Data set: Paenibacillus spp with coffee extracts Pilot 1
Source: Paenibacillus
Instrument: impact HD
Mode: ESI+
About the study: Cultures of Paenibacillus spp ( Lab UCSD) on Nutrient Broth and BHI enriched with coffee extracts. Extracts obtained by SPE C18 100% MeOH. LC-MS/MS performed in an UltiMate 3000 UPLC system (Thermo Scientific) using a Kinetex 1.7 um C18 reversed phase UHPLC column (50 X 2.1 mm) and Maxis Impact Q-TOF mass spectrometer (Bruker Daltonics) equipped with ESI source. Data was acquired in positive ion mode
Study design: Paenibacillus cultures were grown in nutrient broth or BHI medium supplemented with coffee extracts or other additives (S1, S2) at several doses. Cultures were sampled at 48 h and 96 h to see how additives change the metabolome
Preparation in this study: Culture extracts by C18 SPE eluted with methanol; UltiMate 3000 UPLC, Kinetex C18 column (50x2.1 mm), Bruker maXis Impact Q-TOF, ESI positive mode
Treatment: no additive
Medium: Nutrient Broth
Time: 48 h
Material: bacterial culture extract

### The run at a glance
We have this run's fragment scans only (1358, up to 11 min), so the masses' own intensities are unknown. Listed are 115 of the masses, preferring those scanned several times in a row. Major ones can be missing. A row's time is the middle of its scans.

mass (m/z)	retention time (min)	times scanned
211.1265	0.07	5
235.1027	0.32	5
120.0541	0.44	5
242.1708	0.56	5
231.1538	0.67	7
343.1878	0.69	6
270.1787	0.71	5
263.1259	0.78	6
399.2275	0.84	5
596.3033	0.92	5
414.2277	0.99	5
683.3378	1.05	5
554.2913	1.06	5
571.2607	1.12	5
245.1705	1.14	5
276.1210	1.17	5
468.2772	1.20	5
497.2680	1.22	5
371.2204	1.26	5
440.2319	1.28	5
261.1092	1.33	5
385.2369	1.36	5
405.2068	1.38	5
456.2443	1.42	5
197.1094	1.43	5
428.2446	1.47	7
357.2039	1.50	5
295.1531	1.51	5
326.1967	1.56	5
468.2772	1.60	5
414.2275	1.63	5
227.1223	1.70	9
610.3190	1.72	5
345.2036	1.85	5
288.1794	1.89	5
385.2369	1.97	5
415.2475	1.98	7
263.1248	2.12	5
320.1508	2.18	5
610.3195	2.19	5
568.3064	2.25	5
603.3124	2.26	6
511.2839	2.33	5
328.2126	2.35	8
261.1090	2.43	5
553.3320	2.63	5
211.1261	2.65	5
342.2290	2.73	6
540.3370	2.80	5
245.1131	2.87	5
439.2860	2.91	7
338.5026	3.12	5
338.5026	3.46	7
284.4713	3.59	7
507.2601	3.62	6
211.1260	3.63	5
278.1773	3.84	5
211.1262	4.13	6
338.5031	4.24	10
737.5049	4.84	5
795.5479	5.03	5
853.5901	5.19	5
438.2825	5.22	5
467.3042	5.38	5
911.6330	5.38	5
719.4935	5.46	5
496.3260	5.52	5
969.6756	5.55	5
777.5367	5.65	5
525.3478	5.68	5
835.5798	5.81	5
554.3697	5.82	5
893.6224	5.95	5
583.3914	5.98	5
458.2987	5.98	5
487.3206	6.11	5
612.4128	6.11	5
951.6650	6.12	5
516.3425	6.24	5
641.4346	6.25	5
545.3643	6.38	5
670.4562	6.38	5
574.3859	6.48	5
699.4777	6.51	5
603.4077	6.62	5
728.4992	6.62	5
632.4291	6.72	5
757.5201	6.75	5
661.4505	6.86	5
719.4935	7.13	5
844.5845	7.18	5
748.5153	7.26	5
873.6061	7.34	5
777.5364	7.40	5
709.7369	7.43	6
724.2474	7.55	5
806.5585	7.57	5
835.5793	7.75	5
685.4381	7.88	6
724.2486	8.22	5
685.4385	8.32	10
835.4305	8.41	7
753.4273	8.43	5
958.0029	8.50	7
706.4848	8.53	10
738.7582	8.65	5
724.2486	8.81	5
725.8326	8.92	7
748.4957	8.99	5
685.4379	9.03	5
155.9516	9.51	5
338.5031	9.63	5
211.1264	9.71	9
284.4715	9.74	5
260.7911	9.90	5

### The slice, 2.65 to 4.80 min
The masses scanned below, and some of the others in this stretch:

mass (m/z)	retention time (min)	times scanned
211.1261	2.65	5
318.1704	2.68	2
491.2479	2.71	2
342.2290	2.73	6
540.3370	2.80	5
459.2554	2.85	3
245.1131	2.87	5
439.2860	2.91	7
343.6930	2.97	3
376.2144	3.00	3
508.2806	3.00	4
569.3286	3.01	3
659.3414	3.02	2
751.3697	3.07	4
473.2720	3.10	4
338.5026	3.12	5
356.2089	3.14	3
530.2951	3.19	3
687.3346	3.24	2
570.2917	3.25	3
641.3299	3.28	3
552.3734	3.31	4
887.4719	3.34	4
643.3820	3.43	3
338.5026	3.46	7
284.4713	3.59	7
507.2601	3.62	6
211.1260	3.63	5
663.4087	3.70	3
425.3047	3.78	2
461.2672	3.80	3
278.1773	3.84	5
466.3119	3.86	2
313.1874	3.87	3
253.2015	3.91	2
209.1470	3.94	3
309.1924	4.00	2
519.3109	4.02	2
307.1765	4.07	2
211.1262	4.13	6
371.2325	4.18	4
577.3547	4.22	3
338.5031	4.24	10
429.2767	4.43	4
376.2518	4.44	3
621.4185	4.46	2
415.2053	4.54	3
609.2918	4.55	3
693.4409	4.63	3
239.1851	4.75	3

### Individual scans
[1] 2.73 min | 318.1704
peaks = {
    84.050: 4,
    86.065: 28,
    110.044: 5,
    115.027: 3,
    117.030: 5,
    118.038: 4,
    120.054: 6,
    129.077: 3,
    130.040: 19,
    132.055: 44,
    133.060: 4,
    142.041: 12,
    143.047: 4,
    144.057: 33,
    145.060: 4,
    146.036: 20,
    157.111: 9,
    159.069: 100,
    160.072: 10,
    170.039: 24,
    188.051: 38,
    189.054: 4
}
Low-mass fragments fit 132.055 C7H6N3+, 130.040 C7H4N3+. No confident formula. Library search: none.

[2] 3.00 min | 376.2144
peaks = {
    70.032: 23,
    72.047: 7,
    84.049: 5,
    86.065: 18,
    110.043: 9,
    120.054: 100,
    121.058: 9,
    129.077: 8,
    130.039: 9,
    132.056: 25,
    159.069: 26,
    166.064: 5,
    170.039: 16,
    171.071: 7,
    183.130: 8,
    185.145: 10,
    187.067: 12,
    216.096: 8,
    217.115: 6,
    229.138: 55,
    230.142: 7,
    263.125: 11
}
Low-mass fragments fit 132.056 C7H6N3+, 130.039 C7H4N3+. No confident formula. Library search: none.

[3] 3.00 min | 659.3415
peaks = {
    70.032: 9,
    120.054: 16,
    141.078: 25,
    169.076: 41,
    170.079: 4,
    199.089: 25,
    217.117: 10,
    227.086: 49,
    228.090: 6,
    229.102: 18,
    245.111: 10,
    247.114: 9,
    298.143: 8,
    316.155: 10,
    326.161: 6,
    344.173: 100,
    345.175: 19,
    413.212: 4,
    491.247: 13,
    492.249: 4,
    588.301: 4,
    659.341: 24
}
Tentative composition C32H47N6O9+. This spectrum alone may not be enough to confirm it.
Structure candidates for C32H46N6O9 [M+H]+, most likely first:
CC(N)C(=O)N1CCCC1C(=O)NC(Cc1ccccc1)C(=O)N1CCCC1C(=O)NC(CCC(=O)O)C(=O)NC(C(=O)O)C(C)C (in silico) 0.13
not listed 0.87
Fragment ions:
m/z 659.341 C32H47N6O9+ precursor
m/z 491.247 C19H35N6O9+ loss of C13H12
m/z 344.173 C17H22N5O3+
m/z 298.143 C18H20NO3+
m/z 247.114 C7H15N6O4+
m/z 245.111 C8H15N5O4+•
m/z 169.076 C11H9N2+

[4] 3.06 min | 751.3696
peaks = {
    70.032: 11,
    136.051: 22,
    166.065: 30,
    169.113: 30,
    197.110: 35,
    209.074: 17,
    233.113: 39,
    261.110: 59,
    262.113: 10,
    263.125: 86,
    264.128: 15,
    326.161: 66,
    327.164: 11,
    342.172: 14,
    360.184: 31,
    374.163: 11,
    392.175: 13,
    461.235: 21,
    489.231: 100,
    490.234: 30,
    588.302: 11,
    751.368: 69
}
Tentative composition C38H51N6O10+. This spectrum alone may not be enough to confirm it.
Structure candidates for C38H50N6O10 [M+H]+, most likely first:
CC(C)C(NC(=O)C1CCCN1C(=O)C(N)Cc1ccc(O)cc1)C(=O)NC(CCC(=O)O)C(=O)N1CCCC1C(=O)NC(Cc1ccccc1)C(=O)O 0.49
not listed 0.51
Fragment ions:
m/z 751.368 C38H51N6O10+ precursor
m/z 588.302 C29H42N5O8+ loss of C9H9NO2
m/z 489.231 C19H33N6O9+
m/z 461.235 C18H33N6O8+
m/z 392.175 C26H22N3O+
m/z 342.172 C21H20N5+
m/z 263.125 C11H15N6O2+
m/z 261.110 C11H13N6O2+
m/z 233.113 C9H17N2O5+
m/z 166.065 C12H8N+
m/z 136.051 C6H6N3O+

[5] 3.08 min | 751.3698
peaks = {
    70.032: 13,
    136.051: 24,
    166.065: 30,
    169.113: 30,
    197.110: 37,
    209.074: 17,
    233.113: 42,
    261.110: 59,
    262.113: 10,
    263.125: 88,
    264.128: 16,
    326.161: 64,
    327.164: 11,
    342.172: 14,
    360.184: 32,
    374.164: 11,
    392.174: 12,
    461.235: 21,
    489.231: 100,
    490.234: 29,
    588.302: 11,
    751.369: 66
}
Tentative composition C38H51N6O10+. This spectrum alone may not be enough to confirm it.
Structure candidates for C38H50N6O10 [M+H]+, most likely first:
CC(C)C(NC(=O)C1CCCN1C(=O)C(N)Cc1ccc(O)cc1)C(=O)NC(CCC(=O)O)C(=O)N1CCCC1C(=O)NC(Cc1ccccc1)C(=O)O 0.42
not listed 0.58
Fragment ions:
m/z 751.369 C38H51N6O10+ precursor
m/z 588.302 C29H42N5O8+ loss of C9H9NO2
m/z 489.231 C19H33N6O9+
m/z 461.235 C18H33N6O8+
m/z 374.164 C26H20N3+
m/z 342.172 C21H20N5+
m/z 263.125 C11H15N6O2+
m/z 261.110 C11H13N6O2+
m/z 233.113 C9H17N2O5+
m/z 166.065 C12H8N+
m/z 136.051 C6H6N3O+

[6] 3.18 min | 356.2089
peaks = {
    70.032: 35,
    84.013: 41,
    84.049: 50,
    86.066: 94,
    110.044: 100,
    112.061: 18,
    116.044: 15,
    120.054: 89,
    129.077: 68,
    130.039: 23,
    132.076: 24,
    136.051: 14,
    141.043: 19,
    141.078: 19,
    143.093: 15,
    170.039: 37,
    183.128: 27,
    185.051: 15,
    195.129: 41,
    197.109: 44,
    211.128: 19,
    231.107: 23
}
No confident formula. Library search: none.

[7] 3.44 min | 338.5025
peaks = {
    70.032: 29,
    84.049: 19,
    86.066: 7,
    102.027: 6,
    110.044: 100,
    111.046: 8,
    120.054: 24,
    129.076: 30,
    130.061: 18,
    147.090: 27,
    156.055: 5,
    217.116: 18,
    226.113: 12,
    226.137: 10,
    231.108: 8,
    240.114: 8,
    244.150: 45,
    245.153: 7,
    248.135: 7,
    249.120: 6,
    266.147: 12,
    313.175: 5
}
No confident formula. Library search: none.

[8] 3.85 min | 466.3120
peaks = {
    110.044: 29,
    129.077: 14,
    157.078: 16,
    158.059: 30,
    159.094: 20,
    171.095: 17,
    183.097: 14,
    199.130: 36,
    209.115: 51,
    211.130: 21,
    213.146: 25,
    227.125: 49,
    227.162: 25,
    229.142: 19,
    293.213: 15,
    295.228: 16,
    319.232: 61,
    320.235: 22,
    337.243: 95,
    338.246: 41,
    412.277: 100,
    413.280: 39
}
No confident formula. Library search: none.

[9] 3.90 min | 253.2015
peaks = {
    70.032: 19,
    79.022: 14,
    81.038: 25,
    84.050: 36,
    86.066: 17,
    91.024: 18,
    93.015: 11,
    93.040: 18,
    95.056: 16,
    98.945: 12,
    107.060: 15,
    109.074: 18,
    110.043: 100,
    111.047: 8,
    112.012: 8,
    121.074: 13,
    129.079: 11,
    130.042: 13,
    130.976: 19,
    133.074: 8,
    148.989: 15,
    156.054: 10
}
Low-mass fragments fit 107.060 C6H7N2+. No confident formula. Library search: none.

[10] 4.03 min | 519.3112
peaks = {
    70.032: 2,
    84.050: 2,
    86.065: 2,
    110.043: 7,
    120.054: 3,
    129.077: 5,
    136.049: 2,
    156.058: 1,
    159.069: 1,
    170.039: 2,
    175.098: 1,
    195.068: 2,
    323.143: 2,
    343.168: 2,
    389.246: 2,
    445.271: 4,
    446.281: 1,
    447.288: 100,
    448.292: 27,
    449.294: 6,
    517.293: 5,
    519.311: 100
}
Tentative composition C31H44NaO5+. This scan alone may not settle the call.

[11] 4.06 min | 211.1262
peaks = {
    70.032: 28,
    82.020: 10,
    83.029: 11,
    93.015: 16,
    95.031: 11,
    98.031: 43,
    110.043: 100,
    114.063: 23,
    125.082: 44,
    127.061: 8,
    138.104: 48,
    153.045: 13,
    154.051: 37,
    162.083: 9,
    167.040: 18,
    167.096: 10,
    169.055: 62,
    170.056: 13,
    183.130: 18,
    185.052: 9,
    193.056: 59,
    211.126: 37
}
Losses from the precursor: CO to 183.130. No confident formula. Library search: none.

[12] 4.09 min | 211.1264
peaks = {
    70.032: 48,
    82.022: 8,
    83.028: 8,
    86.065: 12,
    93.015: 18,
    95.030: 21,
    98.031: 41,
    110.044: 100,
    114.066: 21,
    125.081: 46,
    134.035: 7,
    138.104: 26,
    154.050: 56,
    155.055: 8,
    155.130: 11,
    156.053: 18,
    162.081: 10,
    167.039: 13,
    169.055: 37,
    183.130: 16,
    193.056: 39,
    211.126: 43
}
Losses from the precursor: CO to 183.130. Low-mass fragments fit 114.066 C4H8N3O+. No confident formula. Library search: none.

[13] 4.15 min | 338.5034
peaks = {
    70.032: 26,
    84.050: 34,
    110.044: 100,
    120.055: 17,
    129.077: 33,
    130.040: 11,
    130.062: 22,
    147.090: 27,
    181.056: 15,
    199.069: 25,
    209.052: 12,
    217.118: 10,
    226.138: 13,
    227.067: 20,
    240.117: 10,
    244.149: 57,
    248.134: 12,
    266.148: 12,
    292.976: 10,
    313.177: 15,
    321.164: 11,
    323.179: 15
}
Low-mass fragments fit 130.040 C7H4N3+. No confident formula. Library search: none.

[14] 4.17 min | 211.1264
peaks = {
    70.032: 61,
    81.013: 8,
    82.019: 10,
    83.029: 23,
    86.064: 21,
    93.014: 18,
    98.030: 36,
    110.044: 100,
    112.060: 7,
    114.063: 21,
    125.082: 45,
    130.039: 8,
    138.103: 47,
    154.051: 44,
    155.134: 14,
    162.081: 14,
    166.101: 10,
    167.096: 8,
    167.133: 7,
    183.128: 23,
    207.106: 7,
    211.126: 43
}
No confident formula. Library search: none.

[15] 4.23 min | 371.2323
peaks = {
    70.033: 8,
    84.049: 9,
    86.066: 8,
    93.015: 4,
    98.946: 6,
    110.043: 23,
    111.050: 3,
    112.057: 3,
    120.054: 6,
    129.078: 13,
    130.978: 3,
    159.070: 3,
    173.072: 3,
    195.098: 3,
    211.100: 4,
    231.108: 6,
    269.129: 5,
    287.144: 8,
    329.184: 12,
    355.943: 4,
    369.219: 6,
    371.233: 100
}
Losses from the precursor: C3H6 to 329.184. No confident formula. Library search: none.

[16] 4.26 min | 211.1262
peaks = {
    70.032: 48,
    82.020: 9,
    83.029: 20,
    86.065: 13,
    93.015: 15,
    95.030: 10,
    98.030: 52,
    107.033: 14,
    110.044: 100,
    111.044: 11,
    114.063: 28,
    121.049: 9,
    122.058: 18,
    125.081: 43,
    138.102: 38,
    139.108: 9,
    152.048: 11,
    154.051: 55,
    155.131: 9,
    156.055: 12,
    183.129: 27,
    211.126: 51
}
No confident formula. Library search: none.

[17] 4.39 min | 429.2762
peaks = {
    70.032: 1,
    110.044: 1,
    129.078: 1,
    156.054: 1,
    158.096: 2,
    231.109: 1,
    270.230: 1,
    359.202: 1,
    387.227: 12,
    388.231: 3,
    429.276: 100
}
Tentative composition C25H37N2O4+.
Fragment ions:
m/z 429.276 C25H37N2O4+ precursor
m/z 387.227 C22H31N2O4+ loss of C3H6
m/z 158.096 C11H12N+
m/z 110.044 C2H8NO4+

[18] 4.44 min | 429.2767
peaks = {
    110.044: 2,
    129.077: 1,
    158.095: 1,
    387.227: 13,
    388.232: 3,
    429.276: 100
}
Tentative composition C25H37N2O4+.
Fragment ions:
m/z 429.276 C25H37N2O4+ precursor
m/z 387.227 C22H31N2O4+ loss of C3H6

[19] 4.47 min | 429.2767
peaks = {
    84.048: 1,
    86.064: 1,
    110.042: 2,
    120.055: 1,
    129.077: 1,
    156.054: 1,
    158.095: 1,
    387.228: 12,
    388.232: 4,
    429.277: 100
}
Tentative composition C25H37N2O4+.
Fragment ions:
m/z 429.277 C25H37N2O4+ precursor
m/z 387.228 C22H31N2O4+ loss of C3H6

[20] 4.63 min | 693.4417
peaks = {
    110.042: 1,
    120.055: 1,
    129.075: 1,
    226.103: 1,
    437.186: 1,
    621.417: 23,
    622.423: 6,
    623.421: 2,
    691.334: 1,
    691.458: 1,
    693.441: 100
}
[M+Na]+ of C33H66O13; probably CCCCCCCCCCOCCOCCOCCOCCOCCOCCOCCOCCOCCOCCOCCC(=O)O or a near isomer.
Fragment ions:
m/z 693.441 C33H66NaO13+ precursor
m/z 621.417 C30H62NaO11+ loss of C3H4O2

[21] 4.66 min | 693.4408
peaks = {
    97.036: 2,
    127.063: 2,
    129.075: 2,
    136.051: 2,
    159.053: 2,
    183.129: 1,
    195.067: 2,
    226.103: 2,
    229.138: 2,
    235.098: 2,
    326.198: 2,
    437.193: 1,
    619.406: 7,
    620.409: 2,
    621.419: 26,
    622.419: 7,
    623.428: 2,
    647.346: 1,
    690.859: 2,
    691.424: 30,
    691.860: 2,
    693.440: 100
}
Tentative composition C33H66NaO13+.

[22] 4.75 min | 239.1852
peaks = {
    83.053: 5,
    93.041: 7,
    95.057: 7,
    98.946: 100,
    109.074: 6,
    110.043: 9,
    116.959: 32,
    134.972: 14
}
Reads as inorganic or metal-containing ion.

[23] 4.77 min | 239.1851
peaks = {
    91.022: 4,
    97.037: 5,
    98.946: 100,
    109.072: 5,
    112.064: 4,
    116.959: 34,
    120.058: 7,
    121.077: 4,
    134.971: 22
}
Reads as inorganic or metal-containing ion.

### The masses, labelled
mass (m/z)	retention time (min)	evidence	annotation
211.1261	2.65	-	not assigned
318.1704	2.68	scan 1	not assigned
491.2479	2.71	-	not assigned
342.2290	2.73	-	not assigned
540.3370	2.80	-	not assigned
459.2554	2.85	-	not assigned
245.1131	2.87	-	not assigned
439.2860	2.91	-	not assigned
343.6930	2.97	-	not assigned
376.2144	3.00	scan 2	not assigned
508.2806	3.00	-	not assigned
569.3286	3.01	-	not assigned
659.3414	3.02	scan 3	tentatively C32H47N6O9+
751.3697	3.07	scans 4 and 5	tentatively C38H51N6O10+
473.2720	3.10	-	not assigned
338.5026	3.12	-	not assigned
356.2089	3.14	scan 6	not assigned
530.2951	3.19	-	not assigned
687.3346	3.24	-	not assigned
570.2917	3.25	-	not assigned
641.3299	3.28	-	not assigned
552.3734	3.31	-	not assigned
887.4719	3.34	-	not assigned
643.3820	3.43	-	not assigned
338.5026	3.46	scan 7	not assigned
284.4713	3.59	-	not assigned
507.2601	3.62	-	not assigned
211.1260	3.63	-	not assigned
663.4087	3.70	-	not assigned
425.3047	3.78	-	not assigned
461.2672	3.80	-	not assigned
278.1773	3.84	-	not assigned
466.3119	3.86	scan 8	not assigned
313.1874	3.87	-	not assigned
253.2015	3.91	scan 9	not assigned
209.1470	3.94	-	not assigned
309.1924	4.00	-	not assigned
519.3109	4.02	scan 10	tentatively C31H44NaO5+
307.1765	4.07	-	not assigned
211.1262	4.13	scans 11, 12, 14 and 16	not assigned
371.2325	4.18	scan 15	not assigned
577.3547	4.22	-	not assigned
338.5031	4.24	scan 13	not assigned
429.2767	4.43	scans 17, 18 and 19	tentatively C25H37N2O4+
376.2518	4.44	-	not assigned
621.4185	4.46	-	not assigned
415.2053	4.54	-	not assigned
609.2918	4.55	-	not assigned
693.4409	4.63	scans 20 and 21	likely CCCCCCCCCCOCCOCCOCCOCCOCCOCCOCCOCCOCCOCCOCCC(=O)O or an isomer, C33H66O13 [M+Na]+, usually a lab contaminant
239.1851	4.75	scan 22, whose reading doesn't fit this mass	not assigned